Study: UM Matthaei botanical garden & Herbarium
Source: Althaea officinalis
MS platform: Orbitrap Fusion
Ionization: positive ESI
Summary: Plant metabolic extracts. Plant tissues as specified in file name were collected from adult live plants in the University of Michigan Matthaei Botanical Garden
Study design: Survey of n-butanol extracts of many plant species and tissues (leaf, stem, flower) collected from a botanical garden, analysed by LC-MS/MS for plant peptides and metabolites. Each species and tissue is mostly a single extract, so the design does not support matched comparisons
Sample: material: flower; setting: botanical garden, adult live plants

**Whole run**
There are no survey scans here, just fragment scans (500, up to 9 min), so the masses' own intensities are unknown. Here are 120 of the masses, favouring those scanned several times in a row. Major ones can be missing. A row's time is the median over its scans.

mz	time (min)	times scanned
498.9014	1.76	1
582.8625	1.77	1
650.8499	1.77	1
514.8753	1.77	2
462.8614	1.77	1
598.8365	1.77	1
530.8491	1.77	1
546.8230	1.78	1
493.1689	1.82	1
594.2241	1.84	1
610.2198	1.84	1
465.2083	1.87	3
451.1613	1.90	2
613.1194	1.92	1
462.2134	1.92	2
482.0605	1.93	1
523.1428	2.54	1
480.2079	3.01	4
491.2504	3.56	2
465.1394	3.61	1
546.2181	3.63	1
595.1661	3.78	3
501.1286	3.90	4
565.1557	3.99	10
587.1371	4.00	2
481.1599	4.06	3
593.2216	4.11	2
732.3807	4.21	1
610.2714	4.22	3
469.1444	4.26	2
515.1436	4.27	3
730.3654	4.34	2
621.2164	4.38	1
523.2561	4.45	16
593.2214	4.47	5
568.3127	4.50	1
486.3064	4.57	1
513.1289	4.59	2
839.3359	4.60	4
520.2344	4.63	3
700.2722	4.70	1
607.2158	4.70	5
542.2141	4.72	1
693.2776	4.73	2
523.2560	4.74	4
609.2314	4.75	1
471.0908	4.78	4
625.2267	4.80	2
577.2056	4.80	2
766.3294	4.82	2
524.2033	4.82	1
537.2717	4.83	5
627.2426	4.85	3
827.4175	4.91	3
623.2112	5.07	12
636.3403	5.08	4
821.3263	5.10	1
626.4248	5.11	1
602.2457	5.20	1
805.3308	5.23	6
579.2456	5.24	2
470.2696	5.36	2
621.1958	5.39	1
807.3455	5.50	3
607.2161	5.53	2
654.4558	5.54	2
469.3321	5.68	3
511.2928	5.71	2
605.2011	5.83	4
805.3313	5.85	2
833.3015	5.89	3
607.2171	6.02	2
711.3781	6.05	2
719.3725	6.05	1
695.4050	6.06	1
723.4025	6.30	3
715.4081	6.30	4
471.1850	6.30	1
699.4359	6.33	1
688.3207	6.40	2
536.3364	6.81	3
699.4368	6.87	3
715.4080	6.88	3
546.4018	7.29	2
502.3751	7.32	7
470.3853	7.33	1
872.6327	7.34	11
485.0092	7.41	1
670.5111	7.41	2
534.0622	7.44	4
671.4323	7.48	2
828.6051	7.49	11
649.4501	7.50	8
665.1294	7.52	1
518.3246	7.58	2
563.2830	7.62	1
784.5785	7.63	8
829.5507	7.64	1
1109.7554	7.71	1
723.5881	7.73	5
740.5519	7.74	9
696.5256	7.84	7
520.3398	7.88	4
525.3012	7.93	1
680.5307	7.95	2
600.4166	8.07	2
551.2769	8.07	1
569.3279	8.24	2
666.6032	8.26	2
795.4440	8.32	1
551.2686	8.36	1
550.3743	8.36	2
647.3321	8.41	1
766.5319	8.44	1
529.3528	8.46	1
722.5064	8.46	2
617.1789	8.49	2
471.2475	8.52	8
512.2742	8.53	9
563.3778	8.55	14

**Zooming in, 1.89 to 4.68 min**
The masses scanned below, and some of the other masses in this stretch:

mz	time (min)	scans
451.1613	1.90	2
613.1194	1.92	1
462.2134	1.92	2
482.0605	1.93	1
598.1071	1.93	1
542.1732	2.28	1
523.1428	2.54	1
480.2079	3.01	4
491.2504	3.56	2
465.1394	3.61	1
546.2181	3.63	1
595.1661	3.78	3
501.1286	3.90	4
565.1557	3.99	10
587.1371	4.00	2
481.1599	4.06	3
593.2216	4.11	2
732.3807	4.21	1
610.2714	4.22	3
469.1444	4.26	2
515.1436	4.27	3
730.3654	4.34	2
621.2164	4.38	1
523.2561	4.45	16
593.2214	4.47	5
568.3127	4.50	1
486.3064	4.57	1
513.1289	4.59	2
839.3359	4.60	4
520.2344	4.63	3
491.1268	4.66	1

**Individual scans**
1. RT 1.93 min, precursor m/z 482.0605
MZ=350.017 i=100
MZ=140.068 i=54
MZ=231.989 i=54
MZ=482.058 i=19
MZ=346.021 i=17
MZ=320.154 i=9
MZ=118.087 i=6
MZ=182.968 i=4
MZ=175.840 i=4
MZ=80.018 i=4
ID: Neutral losses: C5H8O4 to 350.017. By mass alone: 118.087 C5H12NO2+. No formula scored well. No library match.

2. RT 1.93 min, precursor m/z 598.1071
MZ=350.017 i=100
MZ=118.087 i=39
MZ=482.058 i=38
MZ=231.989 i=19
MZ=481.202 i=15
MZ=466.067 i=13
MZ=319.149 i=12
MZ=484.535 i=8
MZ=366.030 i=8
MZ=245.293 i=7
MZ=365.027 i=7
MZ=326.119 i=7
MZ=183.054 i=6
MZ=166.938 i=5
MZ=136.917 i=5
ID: Neutral losses: C5H8O4 to 466.067. By mass alone: 118.087 C5H12NO2+. No formula scored well. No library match.

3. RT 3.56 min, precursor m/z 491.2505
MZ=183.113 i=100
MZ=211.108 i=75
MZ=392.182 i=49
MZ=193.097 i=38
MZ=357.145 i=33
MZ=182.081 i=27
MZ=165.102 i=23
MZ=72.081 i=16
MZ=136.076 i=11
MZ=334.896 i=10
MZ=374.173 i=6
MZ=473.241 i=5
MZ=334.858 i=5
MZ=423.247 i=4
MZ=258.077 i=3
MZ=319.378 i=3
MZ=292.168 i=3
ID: Ion C24H35N4O7+, likely [M+H]+ of C24H34N4O7; structure open. Estimated probability 0.71.
Peaks: 72.081: C4H10N+; 136.076: C8H10NO+; 165.102: C9H13N2O+; 182.081: C9H12NO3+; 183.113: C9H15N2O2+; 193.097: C10H13N2O2+; 211.108: C10H15N2O3+; 357.145: C19H21N2O5+; 374.173: C19H24N3O5+; 392.182: C19H26N3O6+ (C5H9NO lost); 473.241: C24H33N4O6+ (H2O lost)

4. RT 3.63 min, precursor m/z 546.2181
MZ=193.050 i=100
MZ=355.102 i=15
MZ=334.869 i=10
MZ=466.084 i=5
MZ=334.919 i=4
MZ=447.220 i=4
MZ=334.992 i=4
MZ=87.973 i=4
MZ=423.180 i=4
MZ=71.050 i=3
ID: Tentative composition C24H36NO13+. Estimated probability 0.54.
Peaks: 193.050: C10H9O4+; 355.102: C16H19O9+

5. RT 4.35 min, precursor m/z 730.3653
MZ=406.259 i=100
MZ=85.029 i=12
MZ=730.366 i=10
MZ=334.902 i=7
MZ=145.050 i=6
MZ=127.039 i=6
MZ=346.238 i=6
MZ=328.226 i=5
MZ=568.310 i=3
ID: Tentative composition C35H56NO15+. Estimated probability 0.73.
Peaks: 85.029: C4H5O2+; 127.039: C6H7O3+; 145.050: C6H9O4+; 328.226: C21H30NO2+; 346.238: C21H32NO3+; 406.259: C23H36NO5+; 730.366: C35H56NO15+ precursor

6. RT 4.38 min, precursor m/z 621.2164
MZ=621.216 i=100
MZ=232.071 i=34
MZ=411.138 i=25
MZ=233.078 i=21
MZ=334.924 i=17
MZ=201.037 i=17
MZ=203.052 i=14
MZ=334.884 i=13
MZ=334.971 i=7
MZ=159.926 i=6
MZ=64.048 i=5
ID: Ion C28H38NaO14+, likely [M+Na]+ of C28H38O14; structure open. A better scan would help confirm this. Estimated probability 0.77.
Peaks: 201.037: C6H10NaO6+; 203.052: C6H12NaO6+; 232.071: C11H13NaO4+•; 233.078: C11H14NaO4+; 621.216: C28H38NaO14+ precursor

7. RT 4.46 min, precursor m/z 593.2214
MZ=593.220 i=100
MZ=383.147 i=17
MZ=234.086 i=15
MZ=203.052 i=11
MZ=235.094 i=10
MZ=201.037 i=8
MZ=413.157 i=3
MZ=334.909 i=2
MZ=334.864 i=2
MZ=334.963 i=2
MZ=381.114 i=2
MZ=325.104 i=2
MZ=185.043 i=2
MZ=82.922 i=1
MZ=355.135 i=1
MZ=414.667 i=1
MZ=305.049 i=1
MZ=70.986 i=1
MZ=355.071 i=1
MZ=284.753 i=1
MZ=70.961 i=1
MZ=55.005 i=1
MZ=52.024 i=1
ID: Tentatively Rourinoside, COc1cc(C(OC2OC(CO)C(O)C(O)C2O)C(CO)Oc2c(OC)cc(CCCO)cc2OC)ccc1O or a related isomer (C27H38O13, [M+Na]+). Estimated probability 0.52.
Structure candidates for C27H38O13 [M+Na]+, most likely first: Rourinoside, COc1cc(C(OC2OC(CO)C(O)C(O)C2O)C(CO)Oc2c(OC)cc(CCCO)cc2OC)ccc1O: 0.42; not listed: 0.58
Peaks: 185.043: C6H10NaO5+; 201.037: C6H10NaO6+; 203.052: C6H12NaO6+; 234.086: C11H15NaO4+•; 235.094: C11H16NaO4+; 325.104: C17H18NaO5+; 355.135: C15H24NaO8+; 381.114: C16H22NaO9+; 383.147: C20H24NaO6+; 413.157: C21H26NaO7+; 593.220: C27H38NaO13+ precursor

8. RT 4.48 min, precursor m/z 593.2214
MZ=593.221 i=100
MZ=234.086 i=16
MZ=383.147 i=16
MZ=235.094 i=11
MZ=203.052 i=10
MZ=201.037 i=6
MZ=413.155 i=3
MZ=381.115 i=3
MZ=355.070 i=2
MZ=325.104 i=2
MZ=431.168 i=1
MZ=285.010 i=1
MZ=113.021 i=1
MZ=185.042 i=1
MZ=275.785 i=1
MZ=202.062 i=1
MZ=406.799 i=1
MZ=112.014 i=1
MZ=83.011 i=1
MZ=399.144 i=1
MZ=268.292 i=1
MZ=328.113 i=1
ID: Tentatively Rourinoside, COc1cc(C(OC2OC(CO)C(O)C(O)C2O)C(CO)Oc2c(OC)cc(CCCO)cc2OC)ccc1O or a related isomer (C27H38O13, [M+Na]+). Estimated probability 0.52.
Structure candidates for C27H38O13 [M+Na]+, most likely first: Rourinoside, COc1cc(C(OC2OC(CO)C(O)C(O)C2O)C(CO)Oc2c(OC)cc(CCCO)cc2OC)ccc1O: 0.42; not listed: 0.58
Peaks: 83.011: C2H4NaO2+; 113.021: C3H6NaO3+; 185.042: C6H10NaO5+; 201.037: C6H10NaO6+; 203.052: C6H12NaO6+; 234.086: C11H15NaO4+•; 235.094: C11H16NaO4+; 285.010: C7H9O12+; 325.104: C17H18NaO5+; 381.115: C16H22NaO9+; 383.147: C20H24NaO6+; 413.155: C21H26NaO7+; 431.168: C21H28NaO8+; 593.221: C27H38NaO13+ precursor

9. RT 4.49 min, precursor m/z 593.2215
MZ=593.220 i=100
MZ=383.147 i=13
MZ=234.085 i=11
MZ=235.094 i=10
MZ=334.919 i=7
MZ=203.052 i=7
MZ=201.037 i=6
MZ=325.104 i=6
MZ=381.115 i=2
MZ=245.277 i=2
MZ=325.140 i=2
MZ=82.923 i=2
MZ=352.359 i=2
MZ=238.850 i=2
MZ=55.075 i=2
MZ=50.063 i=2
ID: Tentatively Rourinoside, COc1cc(C(OC2OC(CO)C(O)C(O)C2O)C(CO)Oc2c(OC)cc(CCCO)cc2OC)ccc1O or a related isomer (C27H38O13, [M+Na]+). Estimated probability 0.52.
Structure candidates for C27H38O13 [M+Na]+, most likely first: Rourinoside, COc1cc(C(OC2OC(CO)C(O)C(O)C2O)C(CO)Oc2c(OC)cc(CCCO)cc2OC)ccc1O: 0.42; not listed: 0.58
Peaks: 201.037: C6H10NaO6+; 203.052: C6H12NaO6+; 235.094: C11H16NaO4+; 325.104: C17H18NaO5+; 381.115: C16H22NaO9+; 383.147: C20H24NaO6+; 593.220: C27H38NaO13+ precursor

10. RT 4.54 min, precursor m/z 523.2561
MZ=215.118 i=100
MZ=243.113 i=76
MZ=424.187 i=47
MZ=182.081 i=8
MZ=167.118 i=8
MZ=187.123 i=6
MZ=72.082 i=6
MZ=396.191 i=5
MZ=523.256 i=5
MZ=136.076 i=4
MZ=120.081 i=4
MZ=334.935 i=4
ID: Ion C28H35N4O6+, likely [M+H]+ of C28H34N4O6; structure open. Estimated probability 0.79.
Peaks: 72.082: C4H10N+; 120.081: C8H10N+; 136.076: C8H10NO+; 167.118: C9H15N2O+; 182.081: C9H12NO3+; 187.123: C12H15N2+; 215.118: C13H15N2O+; 243.113: C14H15N2O2+; 396.191: C22H26N3O4+; 424.187: C23H26N3O5+ (C5H9NO lost); 523.256: C28H35N4O6+ precursor

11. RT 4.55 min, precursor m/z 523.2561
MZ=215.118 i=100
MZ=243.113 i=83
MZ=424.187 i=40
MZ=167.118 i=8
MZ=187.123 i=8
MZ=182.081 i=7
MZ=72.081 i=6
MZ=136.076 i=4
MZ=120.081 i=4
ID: Ion C28H35N4O6+, likely [M+H]+ of C28H34N4O6; structure open. Estimated probability 0.79.
Peaks: 72.081: C4H10N+; 136.076: C8H10NO+; 167.118: C9H15N2O+; 182.081: C9H12NO3+; 187.123: C12H15N2+; 215.118: C13H15N2O+; 243.113: C14H15N2O2+; 424.187: C23H26N3O5+ (C5H9NO lost)

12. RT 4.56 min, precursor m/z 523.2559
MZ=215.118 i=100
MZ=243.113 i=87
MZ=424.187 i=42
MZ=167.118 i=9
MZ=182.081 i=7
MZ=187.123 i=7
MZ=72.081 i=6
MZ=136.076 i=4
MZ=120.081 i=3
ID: Ion C28H35N4O6+, likely [M+H]+ of C28H34N4O6; structure open. Estimated probability 0.79.
Peaks: 72.081: C4H10N+; 136.076: C8H10NO+; 167.118: C9H15N2O+; 182.081: C9H12NO3+; 187.123: C12H15N2+; 215.118: C13H15N2O+; 243.113: C14H15N2O2+; 424.187: C23H26N3O5+ (C5H9NO lost)

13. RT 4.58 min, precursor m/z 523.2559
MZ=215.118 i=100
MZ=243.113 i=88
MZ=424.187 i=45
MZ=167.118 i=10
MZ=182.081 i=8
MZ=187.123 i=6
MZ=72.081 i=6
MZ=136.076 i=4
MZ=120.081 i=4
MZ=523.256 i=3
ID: Ion C28H35N4O6+, likely [M+H]+ of C28H34N4O6; structure open. Estimated probability 0.79. Likely class: Carboxylic acids and derivatives.
Peaks: 72.081: C4H10N+; 136.076: C8H10NO+; 167.118: C9H15N2O+; 182.081: C9H12NO3+; 187.123: C12H15N2+; 215.118: C13H15N2O+; 243.113: C14H15N2O2+; 424.187: C23H26N3O5+ (C5H9NO lost); 523.256: C28H35N4O6+ precursor

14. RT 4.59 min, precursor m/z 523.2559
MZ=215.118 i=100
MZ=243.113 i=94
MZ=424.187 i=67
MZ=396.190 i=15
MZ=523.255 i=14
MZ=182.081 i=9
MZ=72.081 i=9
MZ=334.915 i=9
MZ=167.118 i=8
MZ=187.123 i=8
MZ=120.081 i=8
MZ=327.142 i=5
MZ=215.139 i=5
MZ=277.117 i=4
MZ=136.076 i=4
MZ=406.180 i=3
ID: Ion C28H35N4O6+, likely [M+H]+ of C28H34N4O6; structure open. Estimated probability 0.78.
Peaks: 72.081: C4H10N+; 120.081: C8H10N+; 136.076: C8H10NO+; 167.118: C9H15N2O+; 182.081: C9H12NO3+; 187.123: C12H15N2+; 215.118: C13H15N2O+; 215.139: C10H19N2O3+; 243.113: C14H15N2O2+; 396.190: C22H26N3O4+; 424.187: C23H26N3O5+ (C5H9NO lost); 523.255: C28H35N4O6+ precursor

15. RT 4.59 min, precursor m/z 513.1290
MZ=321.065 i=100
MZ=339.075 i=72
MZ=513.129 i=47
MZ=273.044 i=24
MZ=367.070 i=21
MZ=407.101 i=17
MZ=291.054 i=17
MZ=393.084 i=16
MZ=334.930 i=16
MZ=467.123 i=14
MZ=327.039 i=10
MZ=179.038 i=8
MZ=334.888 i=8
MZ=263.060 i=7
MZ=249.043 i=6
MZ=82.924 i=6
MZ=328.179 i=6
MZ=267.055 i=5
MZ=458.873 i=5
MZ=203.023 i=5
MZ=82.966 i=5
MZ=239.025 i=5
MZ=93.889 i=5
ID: Neutral losses: CH2O2 to 467.123, C6H10O4 to 367.070. Tentative formulas, best first: C19H31O12P2+ 0.32. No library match.

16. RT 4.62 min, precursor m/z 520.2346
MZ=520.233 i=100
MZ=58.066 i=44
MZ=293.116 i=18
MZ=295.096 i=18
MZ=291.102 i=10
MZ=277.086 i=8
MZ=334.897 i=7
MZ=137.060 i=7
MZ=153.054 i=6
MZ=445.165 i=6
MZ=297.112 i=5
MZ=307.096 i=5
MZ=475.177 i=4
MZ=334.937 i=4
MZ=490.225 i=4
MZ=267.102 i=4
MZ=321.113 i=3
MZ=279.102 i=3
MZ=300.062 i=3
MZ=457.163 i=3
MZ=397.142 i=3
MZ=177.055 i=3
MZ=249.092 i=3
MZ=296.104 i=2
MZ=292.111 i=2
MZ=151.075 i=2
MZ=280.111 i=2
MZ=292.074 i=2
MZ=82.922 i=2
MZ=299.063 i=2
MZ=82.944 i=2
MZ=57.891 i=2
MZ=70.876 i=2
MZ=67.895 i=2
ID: Neutral losses: C2H7N to 475.177. By mass alone: 58.066 C3H8N+. Tentative formulas, best first: C30H34NO7+ 0.17. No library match.

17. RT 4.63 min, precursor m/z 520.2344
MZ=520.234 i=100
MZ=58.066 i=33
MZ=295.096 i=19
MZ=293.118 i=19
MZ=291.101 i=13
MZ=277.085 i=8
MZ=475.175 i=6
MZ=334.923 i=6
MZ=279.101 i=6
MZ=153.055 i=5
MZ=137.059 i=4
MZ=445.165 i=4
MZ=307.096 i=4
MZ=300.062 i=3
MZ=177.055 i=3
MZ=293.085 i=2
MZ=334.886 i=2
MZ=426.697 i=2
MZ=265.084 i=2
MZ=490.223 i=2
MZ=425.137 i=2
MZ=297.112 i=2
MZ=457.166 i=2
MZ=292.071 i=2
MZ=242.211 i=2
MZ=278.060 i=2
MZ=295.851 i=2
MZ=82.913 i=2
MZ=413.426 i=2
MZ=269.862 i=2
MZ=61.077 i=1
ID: Neutral losses: C2H7N to 475.175. By mass alone: 58.066 C3H8N+. Tentative formulas, best first: C30H34NO7+ 0.31. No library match.

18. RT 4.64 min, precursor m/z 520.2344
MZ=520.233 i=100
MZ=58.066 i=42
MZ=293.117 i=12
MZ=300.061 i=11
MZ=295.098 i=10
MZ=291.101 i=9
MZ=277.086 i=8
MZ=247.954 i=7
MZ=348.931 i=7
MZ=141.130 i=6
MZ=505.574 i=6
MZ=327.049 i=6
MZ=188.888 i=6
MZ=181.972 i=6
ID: By mass alone: 58.066 C3H8N+. Tentative formulas, best first: C30H34NO7+ 0.23. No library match.

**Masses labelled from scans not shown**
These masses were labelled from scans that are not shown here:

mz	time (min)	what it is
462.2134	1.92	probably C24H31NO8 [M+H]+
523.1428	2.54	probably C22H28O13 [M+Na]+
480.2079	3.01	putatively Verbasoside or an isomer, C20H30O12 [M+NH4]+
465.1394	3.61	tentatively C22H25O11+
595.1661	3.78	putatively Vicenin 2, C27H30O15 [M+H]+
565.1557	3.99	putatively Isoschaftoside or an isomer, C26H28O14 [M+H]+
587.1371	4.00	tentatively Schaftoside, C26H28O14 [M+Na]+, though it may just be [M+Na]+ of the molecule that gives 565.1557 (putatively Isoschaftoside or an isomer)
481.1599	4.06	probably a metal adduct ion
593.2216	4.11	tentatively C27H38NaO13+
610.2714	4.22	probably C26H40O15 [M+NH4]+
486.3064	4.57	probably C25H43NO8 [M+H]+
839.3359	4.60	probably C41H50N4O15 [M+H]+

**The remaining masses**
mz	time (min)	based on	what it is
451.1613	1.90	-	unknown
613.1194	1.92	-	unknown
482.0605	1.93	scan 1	unknown
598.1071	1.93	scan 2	unknown
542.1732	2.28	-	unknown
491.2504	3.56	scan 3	probably C24H34N4O7 [M+H]+
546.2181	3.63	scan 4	tentatively C24H36NO13+
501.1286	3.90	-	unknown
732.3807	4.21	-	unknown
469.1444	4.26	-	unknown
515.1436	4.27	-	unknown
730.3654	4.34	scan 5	tentatively C35H56NO15+
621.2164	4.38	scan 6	probably C28H38O14 [M+Na]+
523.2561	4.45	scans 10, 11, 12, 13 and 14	probably C28H34N4O6 [M+H]+
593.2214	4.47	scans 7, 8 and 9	tentatively Rourinoside or an isomer, C27H38O13 [M+Na]+
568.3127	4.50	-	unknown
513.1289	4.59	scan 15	unknown
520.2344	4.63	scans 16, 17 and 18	unknown
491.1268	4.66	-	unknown